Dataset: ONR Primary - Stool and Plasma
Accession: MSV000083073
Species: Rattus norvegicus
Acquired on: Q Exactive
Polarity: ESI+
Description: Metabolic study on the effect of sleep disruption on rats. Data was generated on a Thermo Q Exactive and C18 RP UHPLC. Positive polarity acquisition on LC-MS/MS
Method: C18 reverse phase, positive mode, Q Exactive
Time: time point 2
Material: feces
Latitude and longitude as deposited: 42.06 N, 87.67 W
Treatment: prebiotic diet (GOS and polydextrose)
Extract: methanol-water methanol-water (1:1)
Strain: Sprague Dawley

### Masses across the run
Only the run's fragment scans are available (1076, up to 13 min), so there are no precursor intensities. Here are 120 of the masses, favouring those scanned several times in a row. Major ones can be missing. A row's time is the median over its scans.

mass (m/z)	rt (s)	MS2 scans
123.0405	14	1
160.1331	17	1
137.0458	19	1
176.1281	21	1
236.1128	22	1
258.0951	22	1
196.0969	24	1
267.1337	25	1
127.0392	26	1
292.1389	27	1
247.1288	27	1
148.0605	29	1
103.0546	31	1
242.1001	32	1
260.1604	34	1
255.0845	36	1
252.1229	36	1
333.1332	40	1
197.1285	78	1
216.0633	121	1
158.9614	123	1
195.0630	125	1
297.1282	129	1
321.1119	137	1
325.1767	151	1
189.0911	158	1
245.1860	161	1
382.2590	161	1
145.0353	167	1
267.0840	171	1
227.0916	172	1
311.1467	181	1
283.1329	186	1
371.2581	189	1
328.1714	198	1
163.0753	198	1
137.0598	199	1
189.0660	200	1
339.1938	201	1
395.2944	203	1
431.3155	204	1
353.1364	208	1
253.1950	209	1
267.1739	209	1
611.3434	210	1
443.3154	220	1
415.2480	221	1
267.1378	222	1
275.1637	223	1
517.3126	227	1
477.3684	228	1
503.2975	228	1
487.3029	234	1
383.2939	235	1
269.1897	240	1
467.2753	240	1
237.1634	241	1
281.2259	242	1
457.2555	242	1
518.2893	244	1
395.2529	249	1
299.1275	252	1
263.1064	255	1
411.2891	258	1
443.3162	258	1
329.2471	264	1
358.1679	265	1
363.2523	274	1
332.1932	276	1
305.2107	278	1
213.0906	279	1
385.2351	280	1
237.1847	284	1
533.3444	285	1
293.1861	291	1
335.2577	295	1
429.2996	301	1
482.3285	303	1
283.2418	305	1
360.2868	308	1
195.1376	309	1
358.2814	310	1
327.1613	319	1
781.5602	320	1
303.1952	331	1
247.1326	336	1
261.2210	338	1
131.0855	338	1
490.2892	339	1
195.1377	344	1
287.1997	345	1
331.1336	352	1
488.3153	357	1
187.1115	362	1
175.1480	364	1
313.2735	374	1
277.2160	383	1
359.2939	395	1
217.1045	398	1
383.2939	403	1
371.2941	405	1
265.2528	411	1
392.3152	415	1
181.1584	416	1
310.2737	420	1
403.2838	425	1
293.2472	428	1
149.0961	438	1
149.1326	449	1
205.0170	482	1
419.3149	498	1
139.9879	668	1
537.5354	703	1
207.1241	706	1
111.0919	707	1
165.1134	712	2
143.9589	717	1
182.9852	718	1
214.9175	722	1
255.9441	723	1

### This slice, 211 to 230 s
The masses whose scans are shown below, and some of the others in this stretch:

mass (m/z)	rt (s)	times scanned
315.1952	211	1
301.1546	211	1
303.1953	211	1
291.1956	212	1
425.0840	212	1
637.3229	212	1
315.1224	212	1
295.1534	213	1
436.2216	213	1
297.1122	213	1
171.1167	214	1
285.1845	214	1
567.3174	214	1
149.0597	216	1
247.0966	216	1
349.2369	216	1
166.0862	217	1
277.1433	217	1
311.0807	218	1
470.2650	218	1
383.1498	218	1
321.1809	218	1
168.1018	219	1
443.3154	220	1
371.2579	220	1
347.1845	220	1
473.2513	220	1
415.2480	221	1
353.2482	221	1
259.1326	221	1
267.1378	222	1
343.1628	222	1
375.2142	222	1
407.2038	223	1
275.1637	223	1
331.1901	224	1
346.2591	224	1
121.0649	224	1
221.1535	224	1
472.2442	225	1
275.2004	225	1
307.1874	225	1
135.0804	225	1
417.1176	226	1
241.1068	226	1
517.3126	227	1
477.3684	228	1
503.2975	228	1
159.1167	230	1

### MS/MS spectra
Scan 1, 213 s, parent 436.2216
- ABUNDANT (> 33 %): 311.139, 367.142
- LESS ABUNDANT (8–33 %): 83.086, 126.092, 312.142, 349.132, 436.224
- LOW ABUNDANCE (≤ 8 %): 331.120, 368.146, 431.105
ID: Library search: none. No confident formula. Low-mass fragments fit 126.092 C7H12NO+, 83.086 C6H11+.

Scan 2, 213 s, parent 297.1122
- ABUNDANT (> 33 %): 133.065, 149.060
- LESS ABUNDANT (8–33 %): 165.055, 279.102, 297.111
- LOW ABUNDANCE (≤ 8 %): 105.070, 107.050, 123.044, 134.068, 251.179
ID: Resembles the [M+H-H2O]+ spectrum of Enterolactone (O=C1OCC(Cc2cccc(O)c2)C1Cc1cccc(O)c1, m/z 281.1172); the precursor differs by +O. That gives C18H17O4+. Reads as an extra oxygen (hydroxylated or oxidized form). The scaffold is a hypothesis.
Assigned peaks: 105.070 = C8H9+; 107.050 = C7H7O+; 123.044 = C7H7O2+; 133.065 = C9H9O+; 149.060 = C9H9O2+; 165.055 = C9H9O3+; 279.102 = C18H15O3+; 297.111 = precursor

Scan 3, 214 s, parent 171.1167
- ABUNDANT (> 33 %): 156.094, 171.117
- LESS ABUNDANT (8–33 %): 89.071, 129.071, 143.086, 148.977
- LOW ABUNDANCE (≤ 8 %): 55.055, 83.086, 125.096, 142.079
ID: Ion formula C13H15+; adduct and structure open. A better scan would help confirm this. (p = 0.93).
Assigned peaks: 55.055 = C4H7+; 83.086 = C6H11+; 129.071 = C10H9+; 142.079 = C11H10+•; 143.086 = C11H11+; 156.094 = C12H12+•; 171.117 = precursor

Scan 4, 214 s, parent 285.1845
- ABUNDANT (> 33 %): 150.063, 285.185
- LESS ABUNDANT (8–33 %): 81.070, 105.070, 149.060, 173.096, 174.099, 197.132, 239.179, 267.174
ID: Ion formula C19H25O2+; adduct and structure open. (p = 0.94).
Assigned peaks: 81.070 = C6H9+; 105.070 = C8H9+; 149.060 = C9H9O2+; 173.096 = C12H13O+; 197.132 = C15H17+; 239.179 = C18H23+; 267.174 = C19H23O+; 285.185 = precursor

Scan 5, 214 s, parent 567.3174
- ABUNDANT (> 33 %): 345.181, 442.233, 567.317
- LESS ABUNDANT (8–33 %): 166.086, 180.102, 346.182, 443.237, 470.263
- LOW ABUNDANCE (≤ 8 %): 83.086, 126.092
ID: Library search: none. No confident formula. Low-mass fragments fit 126.092 C7H12NO+, 83.086 C6H11+.

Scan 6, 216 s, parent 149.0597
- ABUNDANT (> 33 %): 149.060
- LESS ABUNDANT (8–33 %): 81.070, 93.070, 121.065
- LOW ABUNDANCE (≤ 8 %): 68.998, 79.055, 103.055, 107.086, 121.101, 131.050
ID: Ion formula C9H9O2+; adduct and structure open. (p = 1.00).
Assigned peaks: 68.998 = C3HO2+; 79.055 = C6H7+; 93.070 = C7H9+; 103.055 = C8H7+; 121.065 = C8H9O+; 131.050 = C9H7O+; 149.060 = precursor

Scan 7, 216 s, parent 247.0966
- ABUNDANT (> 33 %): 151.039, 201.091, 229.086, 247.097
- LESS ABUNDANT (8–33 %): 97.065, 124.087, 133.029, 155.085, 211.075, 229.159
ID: Ion formula C14H15O4+; adduct and structure open. (p = 1.00).
Assigned peaks: 97.065 = C6H9O+; 133.029 = C8H5O2+; 151.039 = C8H7O3+; 155.085 = C12H11+; 201.091 = C13H13O2+; 211.075 = C14H11O2+; 229.086 = C14H13O3+; 247.097 = precursor

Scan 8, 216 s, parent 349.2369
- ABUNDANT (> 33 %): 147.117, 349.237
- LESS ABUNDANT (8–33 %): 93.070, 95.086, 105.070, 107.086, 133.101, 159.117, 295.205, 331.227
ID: [M+H]+ of C21H32O4; a weak lead is Alfadolone, CC12CC(=O)C3C(CCC4CC(O)CCC43C)C1CCC2C(=O)CO or something close to it. (p = 0.69). Class: Steroids and steroid derivatives.
Assigned peaks: 93.070 = C7H9+; 95.086 = C7H11+; 105.070 = C8H9+; 107.086 = C8H11+; 133.101 = C10H13+; 147.117 = C11H15+; 159.117 = C12H15+; 331.227 = C21H31O3+; 349.237 = precursor
Chance of each structure for C21H32O4 [M+H]+: Alfadolone, CC12CC(=O)C3C(CCC4CC(O)CCC43C)C1CCC2C(=O)CO (0.32); CC1(O)CCC2C(CCC3C2C(=O)CC2(C)C(C(=O)CO)CCC32)C1 (0.07); CC12CC(=O)C3C(CCC4CC(O)CCC43C)C1CCC2CC(=O)O (0.07); CC(=O)C1CCC2C3CCC4CC(O)C(O)CC4(C)C3C(=O)CC12C (0.05); something else (0.49)

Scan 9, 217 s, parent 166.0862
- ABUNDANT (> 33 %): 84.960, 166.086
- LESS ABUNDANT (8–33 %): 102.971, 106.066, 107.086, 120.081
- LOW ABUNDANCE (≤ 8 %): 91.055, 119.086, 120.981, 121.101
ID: Likely formula C9H11NO2 ([M+H]+, ion C9H12NO2+). (p = 0.71).
Assigned peaks: 91.055 = C7H7+; 106.066 = C7H8N+; 107.086 = C8H11+; 120.081 = C8H10N+; 166.086 = precursor
Chance of each structure for C9H11NO2 [M+H]+: 3-(4-Aminophenyl)propionic acid, Nc1ccc(CCC(=O)O)cc1 (0.17); something else (0.83)

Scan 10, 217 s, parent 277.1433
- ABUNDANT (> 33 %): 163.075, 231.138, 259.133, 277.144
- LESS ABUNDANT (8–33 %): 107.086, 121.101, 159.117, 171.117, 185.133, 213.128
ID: Ion formula C16H21O4+; adduct and structure open. (p = 1.00).
Assigned peaks: 107.086 = C8H11+; 121.101 = C9H13+; 159.117 = C12H15+; 163.075 = C10H11O2+; 171.117 = C13H15+; 185.133 = C14H17+; 213.128 = C15H17O+; 231.138 = C15H19O2+; 259.133 = C16H19O3+; 277.144 = precursor
Chance of each structure: CC(=CCC1=C(C)C(=O)C(C)=C(C)C1=O)CCC(=O)O as [M+H]+ (0.36); CC1=C(C)C(=O)C(CCC2(C)CCC(=O)O2)=C(C)C1=O as [M+H]+ (0.12); Tocopheronic acid, CC1=C(C)C(=O)C(CCC(C)(O)CCC(=O)O)=C(C)C1=O as [M+H-H2O]+ (0.07); something else (0.45)

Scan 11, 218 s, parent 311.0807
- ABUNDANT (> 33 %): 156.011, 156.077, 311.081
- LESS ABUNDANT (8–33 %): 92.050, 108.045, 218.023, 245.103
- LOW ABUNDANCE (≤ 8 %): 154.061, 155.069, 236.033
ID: Putatively Sulfadimethoxine (C12H14N4O4S, [M+H]+): COc1cc(NS(=O)(=O)c2ccc(N)cc2)nc(OC)n1 The spectrum does not separate it from Sulfadoxine (COc1ncnc(NS(=O)(=O)c2ccc(N)cc2)c1OC). Belongs to Benzenoids / Benzene and substituted derivatives.
Assigned peaks: 92.050 = C6H6N+; 108.045 = C6H6NO+; 154.061 = C6H8N3O2+; 156.011 = C6H6NO2S+; 156.077 = C6H10N3O2+; 218.023 = C6H8N3O4S+; 245.103 = C12H13N4O2+; 311.081 = precursor

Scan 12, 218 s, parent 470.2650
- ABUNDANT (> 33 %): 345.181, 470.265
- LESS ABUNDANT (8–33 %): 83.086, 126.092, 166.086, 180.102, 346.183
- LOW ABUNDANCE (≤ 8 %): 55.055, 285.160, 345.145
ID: Ion formula probably C26H36N3O5+. May be an in-source fragment. (p = 0.86).
Assigned peaks: 55.055 = C4H7+; 83.086 = C6H11+; 126.092 = C7H12NO+; 166.086 = C9H12NO2+; 180.102 = C10H14NO2+; 285.160 = C17H21N2O2+; 345.145 = C18H21N2O5+; 345.181 = C19H25N2O4+; 470.265 = precursor

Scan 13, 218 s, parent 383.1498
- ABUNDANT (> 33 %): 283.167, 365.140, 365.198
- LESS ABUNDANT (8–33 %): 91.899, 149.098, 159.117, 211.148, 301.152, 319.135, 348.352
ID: Ion formula probably C17H28NaO6S+. This ion alone may not settle the call. (p = 0.57).
Assigned peaks: 159.117 = C12H15+; 211.148 = C16H19+; 319.135 = C16H24NaO3S+; 365.140 = C17H26NaO5S+

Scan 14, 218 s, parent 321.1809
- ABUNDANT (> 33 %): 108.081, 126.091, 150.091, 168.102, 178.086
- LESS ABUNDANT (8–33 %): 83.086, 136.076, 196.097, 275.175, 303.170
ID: Likely formula C17H24N2O4 ([M+H]+, ion C17H25N2O4+). (p = 0.92).
Assigned peaks: 83.086 = C6H11+; 108.081 = C7H10N+; 126.091 = C7H12NO+; 136.076 = C8H10NO+; 150.091 = C9H12NO+; 168.102 = C9H14NO2+; 178.086 = C10H12NO2+; 196.097 = C10H14NO3+; 275.175 = C16H23N2O2+; 303.170 = C17H23N2O3+

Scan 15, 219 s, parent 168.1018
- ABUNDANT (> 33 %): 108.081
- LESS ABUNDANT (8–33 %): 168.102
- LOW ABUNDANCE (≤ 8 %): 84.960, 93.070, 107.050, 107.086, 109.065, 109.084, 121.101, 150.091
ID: Ion formula C9H14NO2+; adduct and structure open. (p = 1.00).
Assigned peaks: 107.086 = C8H11+; 108.081 = C7H10N+; 150.091 = C9H12NO+; 168.102 = precursor

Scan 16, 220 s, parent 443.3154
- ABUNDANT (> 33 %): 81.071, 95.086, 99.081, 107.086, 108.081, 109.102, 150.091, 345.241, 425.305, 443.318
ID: Ion formula C28H43O4+; adduct and structure open. (p = 0.98).
Assigned peaks: 81.071 = C6H9+; 95.086 = C7H11+; 99.081 = C6H11O+; 107.086 = C8H11+; 109.102 = C8H13+; 425.305 = C28H41O3+; 443.318 = precursor

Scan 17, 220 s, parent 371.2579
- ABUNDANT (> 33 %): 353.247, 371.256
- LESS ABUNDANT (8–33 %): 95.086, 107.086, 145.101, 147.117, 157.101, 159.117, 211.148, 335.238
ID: Ion formula C24H35O3+; adduct and structure open. (p = 1.00). Class: Steroids and steroid derivatives.
Assigned peaks: 95.086 = C7H11+; 107.086 = C8H11+; 145.101 = C11H13+; 147.117 = C11H15+; 157.101 = C12H13+; 159.117 = C12H15+; 211.148 = C16H19+; 335.238 = C24H31O+; 353.247 = C24H33O2+; 371.256 = precursor

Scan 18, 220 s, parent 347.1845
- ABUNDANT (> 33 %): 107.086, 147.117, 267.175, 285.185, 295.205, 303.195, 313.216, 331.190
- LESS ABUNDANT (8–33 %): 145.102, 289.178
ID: Ion formula C20H27O5+; adduct and structure open. (p = 0.92).
Assigned peaks: 107.086 = C8H11+; 145.102 = C11H13+; 147.117 = C11H15+; 267.175 = C19H23O+; 285.185 = C19H25O2+; 303.195 = C19H27O3+

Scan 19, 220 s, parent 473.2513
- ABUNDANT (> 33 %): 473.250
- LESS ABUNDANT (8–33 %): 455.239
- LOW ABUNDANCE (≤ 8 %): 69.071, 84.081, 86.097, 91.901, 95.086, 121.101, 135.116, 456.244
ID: Ion formula probably C25H38NaO7+. A better scan would help confirm this.

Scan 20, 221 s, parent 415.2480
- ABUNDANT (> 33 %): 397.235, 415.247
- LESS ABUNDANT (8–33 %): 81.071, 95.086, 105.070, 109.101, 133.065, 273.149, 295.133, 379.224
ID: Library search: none. No confident formula. Low-mass fragments fit 109.101 C8H13+, 105.070 C8H9+, 95.086 C7H11+.

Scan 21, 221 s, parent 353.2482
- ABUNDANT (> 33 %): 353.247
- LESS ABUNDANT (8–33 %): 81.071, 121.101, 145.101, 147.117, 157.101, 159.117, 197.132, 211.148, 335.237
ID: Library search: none. No confident formula. Low-mass fragments fit 159.117 C12H15+, 157.101 C12H13+, 147.117 C11H15+, 145.101 C11H13+, 121.101 C9H13+.

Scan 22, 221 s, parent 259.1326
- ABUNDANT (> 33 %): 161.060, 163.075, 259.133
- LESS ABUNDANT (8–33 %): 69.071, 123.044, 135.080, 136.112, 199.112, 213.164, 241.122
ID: Ion formula C16H19O3+; adduct and structure open. (p = 1.00).
Assigned peaks: 69.071 = C5H9+; 123.044 = C7H7O2+; 135.080 = C9H11O+; 161.060 = C10H9O2+; 163.075 = C10H11O2+; 199.112 = C14H15O+; 259.133 = precursor

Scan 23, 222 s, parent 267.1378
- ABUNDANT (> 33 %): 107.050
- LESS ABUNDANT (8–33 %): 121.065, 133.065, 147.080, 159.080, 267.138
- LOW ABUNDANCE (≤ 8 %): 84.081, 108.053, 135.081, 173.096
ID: Ion formula C18H19O2+; adduct and structure open. (p = 1.00).
Assigned peaks: 107.050 = C7H7O+; 121.065 = C8H9O+; 133.065 = C9H9O+; 147.080 = C10H11O+; 159.080 = C11H11O+; 173.096 = C12H13O+; 267.138 = precursor

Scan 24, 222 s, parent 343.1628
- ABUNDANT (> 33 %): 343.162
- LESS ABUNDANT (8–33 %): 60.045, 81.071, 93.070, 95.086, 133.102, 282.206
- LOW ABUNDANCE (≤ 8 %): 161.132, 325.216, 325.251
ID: Appears at about the same time as scan 14, and together they fit one molecule, C17H24N2O4, as [M+H]+ there and [M+Na]+ here. That would make the ion C17H24N2NaO4+.
Assigned peaks: 60.045 = C2H6NO+; 81.071 = C6H9+; 93.070 = C7H9+; 95.086 = C7H11+; 133.102 = C10H13+; 161.132 = C12H17+; 343.162 = precursor

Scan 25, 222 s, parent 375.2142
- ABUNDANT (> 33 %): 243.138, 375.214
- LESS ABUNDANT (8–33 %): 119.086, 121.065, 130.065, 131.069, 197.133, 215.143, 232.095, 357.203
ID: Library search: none. No confident formula. Low-mass fragments fit 130.065 C9H8N+, 121.065 C8H9O+, 119.086 C9H11+. Possible markers: 130.065 (indole methylene).

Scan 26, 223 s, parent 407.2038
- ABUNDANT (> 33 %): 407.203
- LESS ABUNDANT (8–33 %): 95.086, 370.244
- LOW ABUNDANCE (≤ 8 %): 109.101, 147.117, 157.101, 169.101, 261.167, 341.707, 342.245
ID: Ion formula probably C20H32NaO7+. A better scan would help confirm this. (p = 0.70).
Assigned peaks: 95.086 = C7H11+; 109.101 = C8H13+; 147.117 = C11H15+; 157.101 = C12H13+; 169.101 = C13H13+; 407.203 = precursor

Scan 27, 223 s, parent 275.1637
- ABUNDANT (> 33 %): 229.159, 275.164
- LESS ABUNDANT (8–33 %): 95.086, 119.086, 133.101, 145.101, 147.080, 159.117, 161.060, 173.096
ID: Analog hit: 7-hydroxy-1,4a-dimethyl-9-oxo-7-propan-2-yl-2,3,4,4b,5,6,10,10a-octahydrophenanthrene-1-carboxylic acid | CC(C)C1(O)C=C2C(=O)CC3C(C)(C(=O)O)CCCC3(C)C2CC1 | [M+H-H2O]+ | delta -42.0470 | -C3H6. That gives C17H23O3+. The formula is firmer than the structure.
Assigned peaks: 119.086 = C9H11+; 133.101 = C10H13+; 145.101 = C11H13+; 147.080 = C10H11O+; 159.117 = C12H15+; 173.096 = C12H13O+; 229.159 = C16H21O+; 275.164 = precursor

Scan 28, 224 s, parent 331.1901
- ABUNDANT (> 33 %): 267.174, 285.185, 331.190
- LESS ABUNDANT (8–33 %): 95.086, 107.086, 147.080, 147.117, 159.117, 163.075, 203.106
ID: Ion formula C20H27O4+; adduct and structure open. (p = 1.00).
Assigned peaks: 95.086 = C7H11+; 107.086 = C8H11+; 147.080 = C10H11O+; 147.117 = C11H15+; 159.117 = C12H15+; 163.075 = C10H11O2+; 203.106 = C13H15O2+; 267.174 = C19H23O+; 285.185 = C19H25O2+; 331.190 = precursor

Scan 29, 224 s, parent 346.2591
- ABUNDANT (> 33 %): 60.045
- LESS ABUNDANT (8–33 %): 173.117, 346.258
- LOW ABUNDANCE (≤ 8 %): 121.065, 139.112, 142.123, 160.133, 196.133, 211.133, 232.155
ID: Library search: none. No confident formula. Low-mass fragments fit 173.117 C9H17O3+, 160.133 C8H18NO2+, 142.123 C8H16NO+, 139.112 C9H15O+, 121.065 C8H9O+.

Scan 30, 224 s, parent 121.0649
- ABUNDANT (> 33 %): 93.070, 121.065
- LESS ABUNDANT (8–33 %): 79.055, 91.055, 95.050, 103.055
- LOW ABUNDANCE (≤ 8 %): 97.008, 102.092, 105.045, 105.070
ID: Ion formula C8H9O+; adduct and structure open. (p = 1.00). Class: Benzene and substituted derivatives.
Assigned peaks: 79.055 = C6H7+; 91.055 = C7H7+; 93.070 = C7H9+; 95.050 = C6H7O+; 103.055 = C8H7+; 121.065 = precursor

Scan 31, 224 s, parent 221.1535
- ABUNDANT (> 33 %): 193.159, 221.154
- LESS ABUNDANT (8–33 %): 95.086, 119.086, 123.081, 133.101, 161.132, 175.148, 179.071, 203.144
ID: Ion formula C14H21O2+; adduct and structure open. (p = 1.00).
Assigned peaks: 95.086 = C7H11+; 119.086 = C9H11+; 123.081 = C8H11O+; 133.101 = C10H13+; 161.132 = C12H17+; 175.148 = C13H19+; 193.159 = C13H21O+; 203.144 = C14H19O+; 221.154 = precursor

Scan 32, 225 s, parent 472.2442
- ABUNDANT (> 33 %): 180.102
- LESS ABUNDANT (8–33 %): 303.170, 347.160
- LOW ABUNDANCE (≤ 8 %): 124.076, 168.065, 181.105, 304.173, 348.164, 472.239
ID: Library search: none. Formula candidates: C25H34N3O6+ 0.50. Low-mass fragments fit 124.076 C7H10NO+.

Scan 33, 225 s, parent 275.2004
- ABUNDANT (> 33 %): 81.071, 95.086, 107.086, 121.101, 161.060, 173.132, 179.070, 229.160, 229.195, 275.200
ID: Ion formula C18H27O2+; adduct and structure open. (p = 1.00).
Assigned peaks: 81.071 = C6H9+; 95.086 = C7H11+; 107.086 = C8H11+; 121.101 = C9H13+; 161.060 = C10H9O2+; 173.132 = C13H17+; 229.160 = C16H21O+; 229.195 = C17H25+; 275.200 = precursor

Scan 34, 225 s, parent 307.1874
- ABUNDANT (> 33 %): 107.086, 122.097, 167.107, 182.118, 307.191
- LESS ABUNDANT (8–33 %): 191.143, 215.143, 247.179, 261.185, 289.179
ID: Ion formula probably C18H27O4+. (p = 0.80).
Assigned peaks: 107.086 = C8H11+; 167.107 = C10H15O2+; 191.143 = C13H19O+; 215.143 = C15H19O+; 261.185 = C17H25O2+; 307.191 = precursor

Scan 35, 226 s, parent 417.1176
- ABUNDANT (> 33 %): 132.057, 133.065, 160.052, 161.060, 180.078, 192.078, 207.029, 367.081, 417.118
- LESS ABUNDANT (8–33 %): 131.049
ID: [M+H]+ of C21H20O9; a weak lead is Cleomiscosin C, COc1cc(C2Oc3c(OC)cc4ccc(=O)oc4c3OC2CO)cc(OC)c1O or something close to it. (p = 0.52). Class: Coumarinolignans.
Assigned peaks: 131.049 = C9H7O+; 132.057 = C9H8O+•; 133.065 = C9H9O+; 160.052 = C10H8O2+•; 161.060 = C10H9O2+; 180.078 = C10H12O3+•; 192.078 = C11H12O3+•; 207.029 = C10H7O5+; 367.081 = C20H15O7+; 417.118 = precursor
Chance of each structure for C21H20O9 [M+H]+: Cleomiscosin C, COc1cc(C2Oc3c(OC)cc4ccc(=O)oc4c3OC2CO)cc(OC)c1O (0.23); Clemiscosin D, COc1cc(C2Oc3c(c(OC)cc4ccc(=O)oc34)OC2CO)cc(OC)c1O (0.10); Aleuritin, COc1cc(C2Oc3c(OC)cc4oc(=O)ccc4c3OC2CO)cc(OC)c1O (0.04); something else (0.63)

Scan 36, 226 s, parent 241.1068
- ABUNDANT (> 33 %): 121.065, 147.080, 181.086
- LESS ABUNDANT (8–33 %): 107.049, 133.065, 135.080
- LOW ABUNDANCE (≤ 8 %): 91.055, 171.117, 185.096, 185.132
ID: Likely formula C12H16O5 ([M+H]+, ion C12H17O5+). (p = 0.89).
Assigned peaks: 91.055 = C7H7+; 107.049 = C7H7O+; 121.065 = C8H9O+; 133.065 = C9H9O+; 135.080 = C9H11O+; 147.080 = C10H11O+; 181.086 = C10H13O3+

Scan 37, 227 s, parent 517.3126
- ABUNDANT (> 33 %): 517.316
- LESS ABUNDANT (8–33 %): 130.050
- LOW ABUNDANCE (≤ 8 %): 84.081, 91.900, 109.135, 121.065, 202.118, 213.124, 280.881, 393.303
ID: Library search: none. No confident formula. Low-mass fragments fit 130.050 C5H8NO3+, 121.065 C8H9O+, 84.081 C5H10N+. Possible markers: 84.081 (lysine or pipecolate immonium).

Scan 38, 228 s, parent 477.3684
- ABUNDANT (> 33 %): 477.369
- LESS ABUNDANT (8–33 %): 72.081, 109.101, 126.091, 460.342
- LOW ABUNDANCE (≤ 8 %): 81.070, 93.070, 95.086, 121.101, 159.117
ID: Likely formula C28H48N2O4 ([M+H]+, ion C28H49N2O4+). (p = 0.83). Class: Steroids and steroid derivatives.
Assigned peaks: 72.081 = C4H10N+; 81.070 = C6H9+; 93.070 = C7H9+; 95.086 = C7H11+; 109.101 = C8H13+; 121.101 = C9H13+; 126.091 = C7H12NO+; 159.117 = C12H15+; 460.342 = C28H46NO4+; 477.369 = precursor
Chance of each structure for C28H48N2O4 [M+H]+: CC(C=CC(=O)NCCCCN)C1CCC2C3C(O)C(O)C4CC(O)CCC4(C)C3CCC12C (in silico) (0.08); CC(=CCC(=O)NCCCCN)C1CCC2C3C(O)CC4CC(O)CCC4(C)C3CC(O)C12C (in silico) (0.04); something else (0.88)

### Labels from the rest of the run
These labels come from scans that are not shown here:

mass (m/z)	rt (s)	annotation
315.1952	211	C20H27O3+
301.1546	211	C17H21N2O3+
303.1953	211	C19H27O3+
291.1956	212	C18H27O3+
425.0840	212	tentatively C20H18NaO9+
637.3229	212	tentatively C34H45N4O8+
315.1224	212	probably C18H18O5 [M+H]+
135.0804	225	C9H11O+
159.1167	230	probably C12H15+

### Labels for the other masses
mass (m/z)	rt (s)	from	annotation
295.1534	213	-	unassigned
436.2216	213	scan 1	unassigned
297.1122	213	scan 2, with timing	probably [M+H-H2O]+ of the molecule that gives 315.1224 (C18H18O5)
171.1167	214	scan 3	probably C13H15+
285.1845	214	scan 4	C19H25O2+
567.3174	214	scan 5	unassigned
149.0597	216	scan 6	C9H9O2+
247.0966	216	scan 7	C14H15O4+
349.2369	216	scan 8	tentatively Alfadolone or an isomer, C21H32O4 [M+H]+
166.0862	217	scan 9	probably C9H11NO2 [M+H]+
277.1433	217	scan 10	C16H21O4+
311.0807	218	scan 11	putatively Sulfadimethoxine or an isomer, C12H14N4O4S [M+H]+, often an added standard
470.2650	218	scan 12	tentatively C26H36N3O5+
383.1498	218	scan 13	tentatively C17H28NaO6S+
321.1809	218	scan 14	probably C17H24N2O4 [M+H]+
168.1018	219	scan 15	C9H14NO2+
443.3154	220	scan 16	C28H43O4+
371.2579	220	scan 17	C24H35O3+
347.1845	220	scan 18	C20H27O5+
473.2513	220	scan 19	tentatively C25H38NaO7+
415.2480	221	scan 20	unassigned
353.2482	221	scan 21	unassigned
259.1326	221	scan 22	C16H19O3+
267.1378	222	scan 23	C18H19O2+
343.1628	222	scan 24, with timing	probably [M+Na]+ of the molecule that gives 321.1809 (C17H24N2O4)
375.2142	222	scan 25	unassigned
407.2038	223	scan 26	tentatively C20H32NaO7+
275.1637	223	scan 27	C17H23O3+
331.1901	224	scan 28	C20H27O4+
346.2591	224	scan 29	unassigned
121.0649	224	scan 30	C8H9O+
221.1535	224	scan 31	C14H21O2+
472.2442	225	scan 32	unassigned
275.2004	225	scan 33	C18H27O2+
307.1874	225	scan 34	tentatively C18H27O4+
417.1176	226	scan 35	tentatively Cleomiscosin C or an isomer, C21H20O9 [M+H]+
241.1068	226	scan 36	probably C12H16O5 [M+H]+
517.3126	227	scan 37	unassigned
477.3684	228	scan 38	probably C28H48N2O4 [M+H]+
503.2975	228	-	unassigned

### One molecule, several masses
- At 212 s, 2 masses probably come from one molecule, C18H18O5: 315.1224 [M+H]+ and 297.1122 [M+H-H2O]+.
- At 218 s, 2 masses probably come from one molecule, C17H24N2O4: 321.1809 [M+H]+ and 343.1628 [M+Na]+.